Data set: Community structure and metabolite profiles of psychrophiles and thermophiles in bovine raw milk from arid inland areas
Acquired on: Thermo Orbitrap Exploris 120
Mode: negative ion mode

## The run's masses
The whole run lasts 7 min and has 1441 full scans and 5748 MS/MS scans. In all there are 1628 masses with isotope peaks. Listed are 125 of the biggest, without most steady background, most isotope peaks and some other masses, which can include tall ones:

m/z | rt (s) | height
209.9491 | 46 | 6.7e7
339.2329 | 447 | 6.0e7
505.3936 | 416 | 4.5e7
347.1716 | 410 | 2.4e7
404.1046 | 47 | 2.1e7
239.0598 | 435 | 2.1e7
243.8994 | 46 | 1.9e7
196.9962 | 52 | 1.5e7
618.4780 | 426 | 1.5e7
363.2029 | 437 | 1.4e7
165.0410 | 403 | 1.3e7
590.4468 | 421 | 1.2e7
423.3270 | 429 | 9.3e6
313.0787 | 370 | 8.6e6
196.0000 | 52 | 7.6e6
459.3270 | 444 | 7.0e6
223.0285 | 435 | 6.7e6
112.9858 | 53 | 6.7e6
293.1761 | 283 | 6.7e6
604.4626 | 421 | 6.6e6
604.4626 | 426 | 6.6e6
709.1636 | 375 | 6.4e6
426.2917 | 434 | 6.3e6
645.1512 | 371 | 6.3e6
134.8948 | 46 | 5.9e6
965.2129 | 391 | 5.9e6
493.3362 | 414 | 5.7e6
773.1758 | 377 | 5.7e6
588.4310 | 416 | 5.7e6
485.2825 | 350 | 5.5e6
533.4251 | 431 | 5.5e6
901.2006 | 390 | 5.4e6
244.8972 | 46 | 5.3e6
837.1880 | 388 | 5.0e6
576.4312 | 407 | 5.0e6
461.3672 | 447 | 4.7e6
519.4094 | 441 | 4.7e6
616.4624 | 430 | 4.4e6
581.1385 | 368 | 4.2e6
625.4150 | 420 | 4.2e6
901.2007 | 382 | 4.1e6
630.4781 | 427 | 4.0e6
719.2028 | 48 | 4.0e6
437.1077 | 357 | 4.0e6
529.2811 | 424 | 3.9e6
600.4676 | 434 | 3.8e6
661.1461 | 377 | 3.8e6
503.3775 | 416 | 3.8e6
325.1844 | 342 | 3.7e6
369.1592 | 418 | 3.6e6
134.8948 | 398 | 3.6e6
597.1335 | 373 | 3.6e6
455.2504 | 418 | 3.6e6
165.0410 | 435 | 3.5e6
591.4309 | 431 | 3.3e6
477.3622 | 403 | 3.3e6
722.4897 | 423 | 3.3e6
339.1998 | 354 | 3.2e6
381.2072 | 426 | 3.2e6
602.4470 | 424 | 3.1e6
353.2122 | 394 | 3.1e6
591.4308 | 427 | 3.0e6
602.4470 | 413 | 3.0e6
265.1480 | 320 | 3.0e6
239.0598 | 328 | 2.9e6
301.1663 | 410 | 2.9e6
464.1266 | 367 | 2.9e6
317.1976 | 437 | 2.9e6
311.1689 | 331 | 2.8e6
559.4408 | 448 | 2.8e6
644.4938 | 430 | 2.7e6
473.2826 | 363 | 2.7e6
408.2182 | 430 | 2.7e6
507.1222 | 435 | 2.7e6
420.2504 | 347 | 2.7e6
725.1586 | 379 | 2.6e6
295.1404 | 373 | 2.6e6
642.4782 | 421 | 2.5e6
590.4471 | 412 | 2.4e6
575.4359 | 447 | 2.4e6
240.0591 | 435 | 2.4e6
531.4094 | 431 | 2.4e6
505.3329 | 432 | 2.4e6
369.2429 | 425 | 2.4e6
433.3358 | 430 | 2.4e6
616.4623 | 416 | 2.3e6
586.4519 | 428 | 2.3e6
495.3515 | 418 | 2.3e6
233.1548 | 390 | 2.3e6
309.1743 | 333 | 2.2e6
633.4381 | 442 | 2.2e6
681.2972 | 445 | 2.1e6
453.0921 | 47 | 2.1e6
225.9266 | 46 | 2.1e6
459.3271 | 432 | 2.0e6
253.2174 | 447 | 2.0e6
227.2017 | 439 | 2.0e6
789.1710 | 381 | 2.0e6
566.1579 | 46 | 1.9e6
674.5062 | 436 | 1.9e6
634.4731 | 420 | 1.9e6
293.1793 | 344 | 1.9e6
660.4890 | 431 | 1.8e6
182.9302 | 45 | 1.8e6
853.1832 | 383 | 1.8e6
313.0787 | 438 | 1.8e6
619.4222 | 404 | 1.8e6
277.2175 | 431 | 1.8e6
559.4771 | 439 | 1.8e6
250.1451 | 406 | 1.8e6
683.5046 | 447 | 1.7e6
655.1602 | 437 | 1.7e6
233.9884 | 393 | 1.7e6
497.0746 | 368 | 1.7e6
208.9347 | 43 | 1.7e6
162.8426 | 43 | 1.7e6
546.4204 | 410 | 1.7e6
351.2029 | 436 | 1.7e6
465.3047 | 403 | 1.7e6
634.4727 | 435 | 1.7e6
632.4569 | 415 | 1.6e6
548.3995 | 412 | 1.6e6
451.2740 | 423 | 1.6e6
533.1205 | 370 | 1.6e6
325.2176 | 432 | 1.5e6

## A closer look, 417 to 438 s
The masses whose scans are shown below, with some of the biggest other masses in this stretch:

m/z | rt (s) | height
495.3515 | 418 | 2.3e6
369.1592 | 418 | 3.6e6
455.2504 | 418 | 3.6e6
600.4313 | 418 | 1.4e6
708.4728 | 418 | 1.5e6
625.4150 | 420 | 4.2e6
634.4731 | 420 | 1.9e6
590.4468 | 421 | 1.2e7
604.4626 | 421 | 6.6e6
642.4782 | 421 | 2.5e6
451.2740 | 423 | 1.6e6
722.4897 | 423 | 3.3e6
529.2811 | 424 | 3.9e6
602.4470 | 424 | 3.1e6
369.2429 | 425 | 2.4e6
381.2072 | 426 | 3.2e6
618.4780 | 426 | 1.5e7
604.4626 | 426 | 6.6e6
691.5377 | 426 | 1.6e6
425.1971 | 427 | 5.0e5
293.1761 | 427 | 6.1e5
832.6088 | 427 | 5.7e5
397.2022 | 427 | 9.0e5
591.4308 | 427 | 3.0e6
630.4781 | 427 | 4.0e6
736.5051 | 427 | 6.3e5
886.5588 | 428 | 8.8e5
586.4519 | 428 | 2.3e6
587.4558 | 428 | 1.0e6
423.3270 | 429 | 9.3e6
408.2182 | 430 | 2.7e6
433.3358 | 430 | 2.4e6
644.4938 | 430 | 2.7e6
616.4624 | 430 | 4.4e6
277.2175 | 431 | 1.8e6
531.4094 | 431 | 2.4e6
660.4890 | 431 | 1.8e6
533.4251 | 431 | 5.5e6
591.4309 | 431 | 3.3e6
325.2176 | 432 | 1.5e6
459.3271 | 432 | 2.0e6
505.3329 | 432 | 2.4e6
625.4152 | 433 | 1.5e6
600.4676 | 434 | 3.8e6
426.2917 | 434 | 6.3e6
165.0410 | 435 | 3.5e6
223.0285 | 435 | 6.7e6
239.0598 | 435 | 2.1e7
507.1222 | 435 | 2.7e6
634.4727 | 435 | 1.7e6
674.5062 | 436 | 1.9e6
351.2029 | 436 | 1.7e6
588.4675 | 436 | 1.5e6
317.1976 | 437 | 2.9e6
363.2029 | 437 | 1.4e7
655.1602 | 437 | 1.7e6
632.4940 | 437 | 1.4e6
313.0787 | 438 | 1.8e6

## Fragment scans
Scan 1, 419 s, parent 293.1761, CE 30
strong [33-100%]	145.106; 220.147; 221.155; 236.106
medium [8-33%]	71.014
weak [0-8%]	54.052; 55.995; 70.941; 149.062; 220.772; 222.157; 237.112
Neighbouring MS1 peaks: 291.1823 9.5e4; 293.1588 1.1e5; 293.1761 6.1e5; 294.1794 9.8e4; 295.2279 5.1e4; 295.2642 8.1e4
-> Assigned ions: 221.155 C14H21O2-, 149.062 C9H9O2-, 71.014 C3H3O2-. Ion formula C17H25O4-; adduct and structure open.

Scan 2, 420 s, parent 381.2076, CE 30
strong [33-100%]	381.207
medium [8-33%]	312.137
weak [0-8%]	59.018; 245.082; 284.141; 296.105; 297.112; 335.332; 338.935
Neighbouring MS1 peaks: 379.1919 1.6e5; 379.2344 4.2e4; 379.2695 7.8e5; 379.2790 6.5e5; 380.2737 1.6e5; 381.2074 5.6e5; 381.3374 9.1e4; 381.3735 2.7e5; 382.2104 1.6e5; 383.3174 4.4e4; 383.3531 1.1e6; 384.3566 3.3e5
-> Likely formula C24H30O4 ([M-H]-, ion C24H29O4-).

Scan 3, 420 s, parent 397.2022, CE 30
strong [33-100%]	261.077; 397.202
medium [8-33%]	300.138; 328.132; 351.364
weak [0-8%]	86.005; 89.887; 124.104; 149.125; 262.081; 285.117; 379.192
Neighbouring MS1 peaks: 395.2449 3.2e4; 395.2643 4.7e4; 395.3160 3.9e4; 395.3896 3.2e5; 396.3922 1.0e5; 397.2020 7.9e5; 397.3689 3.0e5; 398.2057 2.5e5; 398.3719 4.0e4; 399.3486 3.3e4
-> Assigned ions: 379.192 C24H27O4-, 261.077 C14H13O5-. Likely formula C24H30O5 ([M-H]-, ion C24H29O5-).

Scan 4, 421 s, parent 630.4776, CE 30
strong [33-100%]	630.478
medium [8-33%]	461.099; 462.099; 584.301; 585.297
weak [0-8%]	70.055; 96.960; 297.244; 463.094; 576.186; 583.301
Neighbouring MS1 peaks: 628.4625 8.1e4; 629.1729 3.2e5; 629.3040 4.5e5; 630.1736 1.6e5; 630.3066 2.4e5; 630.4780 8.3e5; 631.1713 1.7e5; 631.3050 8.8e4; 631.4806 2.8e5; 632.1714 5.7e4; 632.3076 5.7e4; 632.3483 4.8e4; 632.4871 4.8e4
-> Fragments: 297.244 C18H33O3-, 96.960 HO4S-. Best ion formula, uncertain: C35H68NO6S-.

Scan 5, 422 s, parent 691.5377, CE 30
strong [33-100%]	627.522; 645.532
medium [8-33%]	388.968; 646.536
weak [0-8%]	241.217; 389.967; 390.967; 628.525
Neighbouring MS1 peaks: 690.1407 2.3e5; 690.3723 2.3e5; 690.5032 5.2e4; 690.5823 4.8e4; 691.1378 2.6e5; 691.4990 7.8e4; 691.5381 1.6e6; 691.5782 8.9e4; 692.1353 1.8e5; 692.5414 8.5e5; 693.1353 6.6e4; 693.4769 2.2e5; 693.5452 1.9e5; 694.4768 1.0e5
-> Reads as inorganic or metal-containing ion.

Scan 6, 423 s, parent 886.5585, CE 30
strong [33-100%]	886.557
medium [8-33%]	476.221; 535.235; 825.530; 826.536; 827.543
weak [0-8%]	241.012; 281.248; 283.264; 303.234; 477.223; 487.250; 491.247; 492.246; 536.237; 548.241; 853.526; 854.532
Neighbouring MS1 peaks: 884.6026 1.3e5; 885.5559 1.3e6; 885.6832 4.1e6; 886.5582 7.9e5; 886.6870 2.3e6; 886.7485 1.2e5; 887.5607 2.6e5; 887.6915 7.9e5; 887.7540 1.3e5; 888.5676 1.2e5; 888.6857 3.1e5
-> Best ion formula, uncertain: C55H73N4O6-. Class: Tetrapyrroles and derivatives. The selected precursor is its M+1 isotope peak. The spectrum may be mixed.

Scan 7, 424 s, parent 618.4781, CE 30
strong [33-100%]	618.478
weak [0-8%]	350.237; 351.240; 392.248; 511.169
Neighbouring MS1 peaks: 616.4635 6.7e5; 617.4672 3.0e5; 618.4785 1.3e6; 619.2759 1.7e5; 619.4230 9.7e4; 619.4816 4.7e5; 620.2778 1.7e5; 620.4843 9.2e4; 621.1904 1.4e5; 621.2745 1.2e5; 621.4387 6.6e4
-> Peaks explained: 392.248 C19H38NO5S-, 350.237 C17H36NO4S-. Likely formula C34H69NO6S ([M-H]-, ion C34H68NO6S-).
Chance of each structure for C34H69NO6S [M-H]-: Sulfobacin A, CC(C)CCCCCCCCCCCC(O)CC(=O)NC(CS(=O)(=O)O)C(O)CCCCCCCCCCCC(C)C, p=0.49 | not listed, p=0.51

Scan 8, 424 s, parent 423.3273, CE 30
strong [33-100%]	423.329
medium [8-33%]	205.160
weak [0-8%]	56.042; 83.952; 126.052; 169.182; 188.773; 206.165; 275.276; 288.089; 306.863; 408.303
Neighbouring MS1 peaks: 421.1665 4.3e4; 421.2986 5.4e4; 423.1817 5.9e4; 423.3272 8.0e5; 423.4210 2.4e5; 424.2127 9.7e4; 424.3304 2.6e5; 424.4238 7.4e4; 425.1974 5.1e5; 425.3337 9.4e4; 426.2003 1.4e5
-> Fragments: 275.276 C20H35-, 205.160 C14H21O-. Tentatively Antioxidant 702, CC(C)(C)c1cc(Cc2cc(C(C)(C)C)c(O)c(C(C)(C)C)c2)cc(C(C)(C)C)c1O (C29H44O2, [M-H]-). Class: Benzene and substituted derivatives.
Chance of each structure for C29H44O2 [M-H]-: Antioxidant 702, CC(C)(C)c1cc(Cc2cc(C(C)(C)C)c(O)c(C(C)(C)C)c2)cc(C(C)(C)C)c1O, p=0.52 | CCCCCCCc1cc(C)cc(Cc2cc(C)cc(CCCCCCC)c2O)c1O, p=0.05 | CC(C)CCCCCc1ccc(O)c(Cc2cc(CCCCCC(C)C)ccc2O)c1, p=0.05 | not listed, p=0.38

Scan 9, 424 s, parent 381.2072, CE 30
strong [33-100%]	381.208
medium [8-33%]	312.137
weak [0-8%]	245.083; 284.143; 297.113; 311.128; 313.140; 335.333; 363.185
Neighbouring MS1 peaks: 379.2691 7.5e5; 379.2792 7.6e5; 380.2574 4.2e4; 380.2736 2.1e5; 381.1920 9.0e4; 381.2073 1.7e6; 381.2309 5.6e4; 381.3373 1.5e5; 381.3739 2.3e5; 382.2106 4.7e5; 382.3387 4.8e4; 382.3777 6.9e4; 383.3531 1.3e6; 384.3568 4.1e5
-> Peaks explained: 297.113 C18H17O4-, 245.083 C14H13O4-. Likely formula C24H30O4 ([M-H]-, ion C24H29O4-).

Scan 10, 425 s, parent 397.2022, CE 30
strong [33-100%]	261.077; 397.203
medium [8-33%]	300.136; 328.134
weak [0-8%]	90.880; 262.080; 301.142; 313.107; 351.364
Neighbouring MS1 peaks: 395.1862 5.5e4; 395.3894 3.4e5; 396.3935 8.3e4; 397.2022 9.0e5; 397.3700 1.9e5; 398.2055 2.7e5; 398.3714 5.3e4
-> Peaks explained: 313.107 C18H17O5-, 261.077 C14H13O5-. Likely formula C24H30O5 ([M-H]-, ion C24H29O5-).

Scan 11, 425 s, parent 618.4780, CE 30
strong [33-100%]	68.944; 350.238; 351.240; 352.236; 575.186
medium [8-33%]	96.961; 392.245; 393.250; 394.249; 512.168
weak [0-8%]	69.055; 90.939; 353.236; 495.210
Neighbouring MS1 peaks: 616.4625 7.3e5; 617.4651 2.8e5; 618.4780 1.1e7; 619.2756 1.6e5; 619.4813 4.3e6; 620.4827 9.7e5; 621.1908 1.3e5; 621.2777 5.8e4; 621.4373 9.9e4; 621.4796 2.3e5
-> Fragments: 350.238 C17H36NO4S-, 96.961 HO4S-. Likely formula C34H69NO6S ([M-H]-, ion C34H68NO6S-). Some main peaks are unassigned, so the spectrum may be mixed.

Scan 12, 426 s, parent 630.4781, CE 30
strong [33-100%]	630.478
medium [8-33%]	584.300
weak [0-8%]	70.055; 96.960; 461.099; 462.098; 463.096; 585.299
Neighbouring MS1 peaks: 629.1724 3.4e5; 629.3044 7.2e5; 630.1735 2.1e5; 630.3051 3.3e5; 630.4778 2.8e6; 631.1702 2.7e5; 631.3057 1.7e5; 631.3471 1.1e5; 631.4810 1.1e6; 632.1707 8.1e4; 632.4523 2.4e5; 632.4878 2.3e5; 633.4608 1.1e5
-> Best ion formula, uncertain: C35H68NO6S-.

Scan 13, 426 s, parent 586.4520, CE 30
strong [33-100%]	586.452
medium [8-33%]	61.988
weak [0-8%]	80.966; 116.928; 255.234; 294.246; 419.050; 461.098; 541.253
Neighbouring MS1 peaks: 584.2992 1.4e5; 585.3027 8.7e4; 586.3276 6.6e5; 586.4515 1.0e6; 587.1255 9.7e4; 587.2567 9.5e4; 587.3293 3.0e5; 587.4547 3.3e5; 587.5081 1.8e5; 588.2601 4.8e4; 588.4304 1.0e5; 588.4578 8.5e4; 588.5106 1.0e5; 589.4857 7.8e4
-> Peaks explained: 255.234 C16H31O2-, 80.966 HO3S-. Best ion formula, uncertain: C33H64NO5S-. Class: Fatty Acyls.

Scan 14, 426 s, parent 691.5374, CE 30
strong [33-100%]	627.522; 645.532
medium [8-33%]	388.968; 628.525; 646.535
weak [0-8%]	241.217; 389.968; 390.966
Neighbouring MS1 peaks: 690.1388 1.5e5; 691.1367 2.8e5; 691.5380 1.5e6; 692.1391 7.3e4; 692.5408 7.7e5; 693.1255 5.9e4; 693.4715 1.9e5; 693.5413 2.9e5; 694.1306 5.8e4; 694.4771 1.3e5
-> Reads as inorganic or metal-containing ion.

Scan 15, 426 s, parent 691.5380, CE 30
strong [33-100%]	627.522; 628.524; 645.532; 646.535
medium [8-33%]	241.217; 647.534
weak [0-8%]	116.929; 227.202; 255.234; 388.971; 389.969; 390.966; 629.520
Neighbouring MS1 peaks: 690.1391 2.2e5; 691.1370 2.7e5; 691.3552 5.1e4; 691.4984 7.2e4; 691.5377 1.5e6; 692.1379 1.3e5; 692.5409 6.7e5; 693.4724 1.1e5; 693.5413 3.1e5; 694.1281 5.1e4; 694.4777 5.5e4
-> Reads as inorganic or metal-containing ion.

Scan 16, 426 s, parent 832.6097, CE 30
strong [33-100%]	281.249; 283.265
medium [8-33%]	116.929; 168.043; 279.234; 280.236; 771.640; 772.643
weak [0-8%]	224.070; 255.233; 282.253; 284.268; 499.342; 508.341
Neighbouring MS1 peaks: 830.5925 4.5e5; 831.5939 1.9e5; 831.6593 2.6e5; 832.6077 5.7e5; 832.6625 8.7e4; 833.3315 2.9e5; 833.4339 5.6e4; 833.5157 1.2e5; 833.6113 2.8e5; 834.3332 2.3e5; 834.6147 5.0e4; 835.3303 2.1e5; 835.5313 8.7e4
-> Assigned product ions: 508.341 C25H51NO7P-, 499.342 C24H52O8P-, 283.265 C18H35O2-, 281.249 C18H33O2-, 279.234 C18H31O2-, 168.043 C4H11NO4P-. [M+HCOO]- of PC 36:1, C44H86NO8P.

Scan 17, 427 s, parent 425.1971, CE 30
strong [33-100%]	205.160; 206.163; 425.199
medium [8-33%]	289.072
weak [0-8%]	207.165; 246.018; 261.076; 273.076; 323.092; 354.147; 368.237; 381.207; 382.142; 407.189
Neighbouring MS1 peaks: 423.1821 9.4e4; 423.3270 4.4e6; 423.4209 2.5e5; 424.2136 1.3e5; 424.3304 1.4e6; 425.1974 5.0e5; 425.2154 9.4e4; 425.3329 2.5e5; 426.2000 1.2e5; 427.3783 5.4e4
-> Peaks explained: 381.207 C24H29O4-, 289.072 C15H13O6-, 205.160 C14H21O-. Best ion formula, uncertain: C25H29O6-.

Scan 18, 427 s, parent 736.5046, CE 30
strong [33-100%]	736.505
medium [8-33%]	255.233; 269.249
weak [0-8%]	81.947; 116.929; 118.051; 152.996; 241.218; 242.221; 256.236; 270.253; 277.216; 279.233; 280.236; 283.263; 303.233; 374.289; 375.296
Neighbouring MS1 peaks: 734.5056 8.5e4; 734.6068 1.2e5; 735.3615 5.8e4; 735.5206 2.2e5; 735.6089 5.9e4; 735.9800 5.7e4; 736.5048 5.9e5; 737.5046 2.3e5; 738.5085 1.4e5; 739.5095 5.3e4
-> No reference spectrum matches. No confident formula.

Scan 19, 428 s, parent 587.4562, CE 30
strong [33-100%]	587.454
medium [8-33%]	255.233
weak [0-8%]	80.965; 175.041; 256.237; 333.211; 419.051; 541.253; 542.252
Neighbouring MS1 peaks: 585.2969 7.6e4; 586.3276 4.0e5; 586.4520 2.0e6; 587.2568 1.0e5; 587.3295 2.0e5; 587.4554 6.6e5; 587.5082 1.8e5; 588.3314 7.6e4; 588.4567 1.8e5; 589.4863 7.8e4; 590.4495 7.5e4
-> Likely formula C33H65NO5S ([M-H]-, ion C33H64NO5S-). Class: Fatty Acyls. The selected precursor is its M+1 isotope peak.

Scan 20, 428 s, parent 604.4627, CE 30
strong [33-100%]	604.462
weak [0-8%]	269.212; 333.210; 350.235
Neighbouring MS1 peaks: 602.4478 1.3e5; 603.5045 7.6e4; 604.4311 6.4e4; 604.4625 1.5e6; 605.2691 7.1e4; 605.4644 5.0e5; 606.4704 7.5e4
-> Best ion formula, uncertain: C33H66NO6S-. Another ion of the same compound would help confirm this.

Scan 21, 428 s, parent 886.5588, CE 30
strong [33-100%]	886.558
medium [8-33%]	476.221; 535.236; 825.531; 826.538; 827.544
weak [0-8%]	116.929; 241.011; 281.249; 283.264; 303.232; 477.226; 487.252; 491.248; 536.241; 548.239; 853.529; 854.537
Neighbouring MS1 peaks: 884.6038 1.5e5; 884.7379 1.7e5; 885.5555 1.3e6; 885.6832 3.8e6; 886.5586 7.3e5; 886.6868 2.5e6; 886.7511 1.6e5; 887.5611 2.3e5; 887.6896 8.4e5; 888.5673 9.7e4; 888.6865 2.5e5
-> Best ion formula, uncertain: C55H73N4O6-. The selected precursor is its M+1 isotope peak. The spectrum may be mixed.

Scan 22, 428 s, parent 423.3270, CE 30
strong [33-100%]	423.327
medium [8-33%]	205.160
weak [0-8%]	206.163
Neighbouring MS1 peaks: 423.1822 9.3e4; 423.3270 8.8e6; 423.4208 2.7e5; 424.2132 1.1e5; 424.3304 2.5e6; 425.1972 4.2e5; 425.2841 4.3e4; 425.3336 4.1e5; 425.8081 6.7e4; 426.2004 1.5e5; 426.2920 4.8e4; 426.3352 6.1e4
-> Likely formula C29H44O2 ([M-H]-, ion C29H43O2-). Class: Benzene and substituted derivatives.
Chance of each structure for C29H44O2 [M-H]-: CC(C)(C)c1cc(Cc2cc(C(C)(C)C)cc(C(C)(C)C)c2O)c(O)c(C(C)(C)C)c1, p=0.21 | Antioxidant 702, CC(C)(C)c1cc(Cc2cc(C(C)(C)C)c(O)c(C(C)(C)C)c2)cc(C(C)(C)C)c1O, p=0.08 | CC(C)(C)CC(C)(C)c1ccc(O)c(Cc2cc(C(C)(C)CC(C)(C)C)ccc2O)c1, p=0.08 | CC(C)(C)c1cc(O)c(Cc2c(O)cc(C(C)(C)C)cc2C(C)(C)C)c(C(C)(C)C)c1, p=0.04 | not listed, p=0.59

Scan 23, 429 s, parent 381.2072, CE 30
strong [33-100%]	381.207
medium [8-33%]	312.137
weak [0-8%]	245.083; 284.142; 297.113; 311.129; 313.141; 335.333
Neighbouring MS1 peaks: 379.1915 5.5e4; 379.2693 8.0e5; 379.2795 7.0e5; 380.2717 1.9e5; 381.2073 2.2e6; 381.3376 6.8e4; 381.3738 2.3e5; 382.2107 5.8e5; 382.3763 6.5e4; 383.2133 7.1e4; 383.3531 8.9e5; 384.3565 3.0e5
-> Assigned ions: 297.113 C18H17O4-, 245.083 C14H13O4-. Likely formula C24H30O4 ([M-H]-, ion C24H29O4-).

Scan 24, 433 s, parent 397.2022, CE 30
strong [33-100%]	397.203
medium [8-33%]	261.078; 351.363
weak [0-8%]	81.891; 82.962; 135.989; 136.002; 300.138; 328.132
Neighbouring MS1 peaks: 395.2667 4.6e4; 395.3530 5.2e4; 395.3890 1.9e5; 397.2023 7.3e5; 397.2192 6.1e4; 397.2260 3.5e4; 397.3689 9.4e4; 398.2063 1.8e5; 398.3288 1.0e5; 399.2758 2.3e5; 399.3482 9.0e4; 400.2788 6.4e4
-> Likely formula C24H30O5 ([M-H]-, ion C24H29O5-).

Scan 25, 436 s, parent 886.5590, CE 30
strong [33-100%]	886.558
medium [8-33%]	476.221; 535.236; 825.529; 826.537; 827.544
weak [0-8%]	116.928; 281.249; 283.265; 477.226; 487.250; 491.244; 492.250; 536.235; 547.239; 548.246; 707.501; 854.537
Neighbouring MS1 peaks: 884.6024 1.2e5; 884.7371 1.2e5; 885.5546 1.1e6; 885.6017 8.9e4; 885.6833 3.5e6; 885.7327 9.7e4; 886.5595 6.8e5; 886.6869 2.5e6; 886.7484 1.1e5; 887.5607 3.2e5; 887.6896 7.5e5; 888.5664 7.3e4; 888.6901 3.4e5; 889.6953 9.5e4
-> Best ion formula, uncertain: C55H73N4O6-. Class: Tetrapyrroles and derivatives. The selected precursor is its M+1 isotope peak. The spectrum may be mixed.

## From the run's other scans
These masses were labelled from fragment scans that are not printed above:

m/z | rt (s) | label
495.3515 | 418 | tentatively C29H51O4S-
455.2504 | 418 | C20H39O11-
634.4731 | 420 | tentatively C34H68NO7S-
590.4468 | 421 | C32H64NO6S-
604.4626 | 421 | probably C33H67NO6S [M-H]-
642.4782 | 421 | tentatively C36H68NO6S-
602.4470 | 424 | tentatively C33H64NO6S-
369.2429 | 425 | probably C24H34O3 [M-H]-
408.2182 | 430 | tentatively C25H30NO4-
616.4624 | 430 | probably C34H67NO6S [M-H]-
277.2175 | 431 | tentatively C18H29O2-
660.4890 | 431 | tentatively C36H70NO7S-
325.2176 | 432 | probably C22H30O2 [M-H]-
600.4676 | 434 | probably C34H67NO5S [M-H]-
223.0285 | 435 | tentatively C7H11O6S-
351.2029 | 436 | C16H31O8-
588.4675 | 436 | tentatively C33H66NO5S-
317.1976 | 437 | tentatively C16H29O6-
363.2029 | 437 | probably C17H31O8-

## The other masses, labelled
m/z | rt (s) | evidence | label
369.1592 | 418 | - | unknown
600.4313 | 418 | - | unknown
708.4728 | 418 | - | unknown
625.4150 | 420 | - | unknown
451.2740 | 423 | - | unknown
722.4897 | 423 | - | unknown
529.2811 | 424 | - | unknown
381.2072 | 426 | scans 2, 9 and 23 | probably C24H30O4 [M-H]-
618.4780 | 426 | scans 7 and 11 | probably C34H69NO6S [M-H]-
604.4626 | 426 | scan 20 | tentatively C33H66NO6S-
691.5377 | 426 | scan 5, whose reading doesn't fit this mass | unknown
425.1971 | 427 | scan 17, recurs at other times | tentatively C25H29O6- (perhaps background, or a peak's tail)
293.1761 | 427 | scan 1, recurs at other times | C17H25O4- (perhaps background, or a peak's tail)
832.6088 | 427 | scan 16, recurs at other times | PC 36:1, C44H86NO8P [M+HCOO]- (perhaps background, or a peak's tail)
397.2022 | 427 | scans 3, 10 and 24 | probably C24H30O5 [M-H]-
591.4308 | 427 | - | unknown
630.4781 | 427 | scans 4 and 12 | tentatively C35H68NO6S-
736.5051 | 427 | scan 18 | unknown
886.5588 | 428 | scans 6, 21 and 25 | perhaps an isotope peak of C55H73N4O6-
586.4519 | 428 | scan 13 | tentatively C33H64NO5S-
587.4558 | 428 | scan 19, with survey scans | probably an isotope peak of 586.4519
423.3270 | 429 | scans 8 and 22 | tentatively Antioxidant 702, C29H44O2 [M-H]-, usually a lab contaminant
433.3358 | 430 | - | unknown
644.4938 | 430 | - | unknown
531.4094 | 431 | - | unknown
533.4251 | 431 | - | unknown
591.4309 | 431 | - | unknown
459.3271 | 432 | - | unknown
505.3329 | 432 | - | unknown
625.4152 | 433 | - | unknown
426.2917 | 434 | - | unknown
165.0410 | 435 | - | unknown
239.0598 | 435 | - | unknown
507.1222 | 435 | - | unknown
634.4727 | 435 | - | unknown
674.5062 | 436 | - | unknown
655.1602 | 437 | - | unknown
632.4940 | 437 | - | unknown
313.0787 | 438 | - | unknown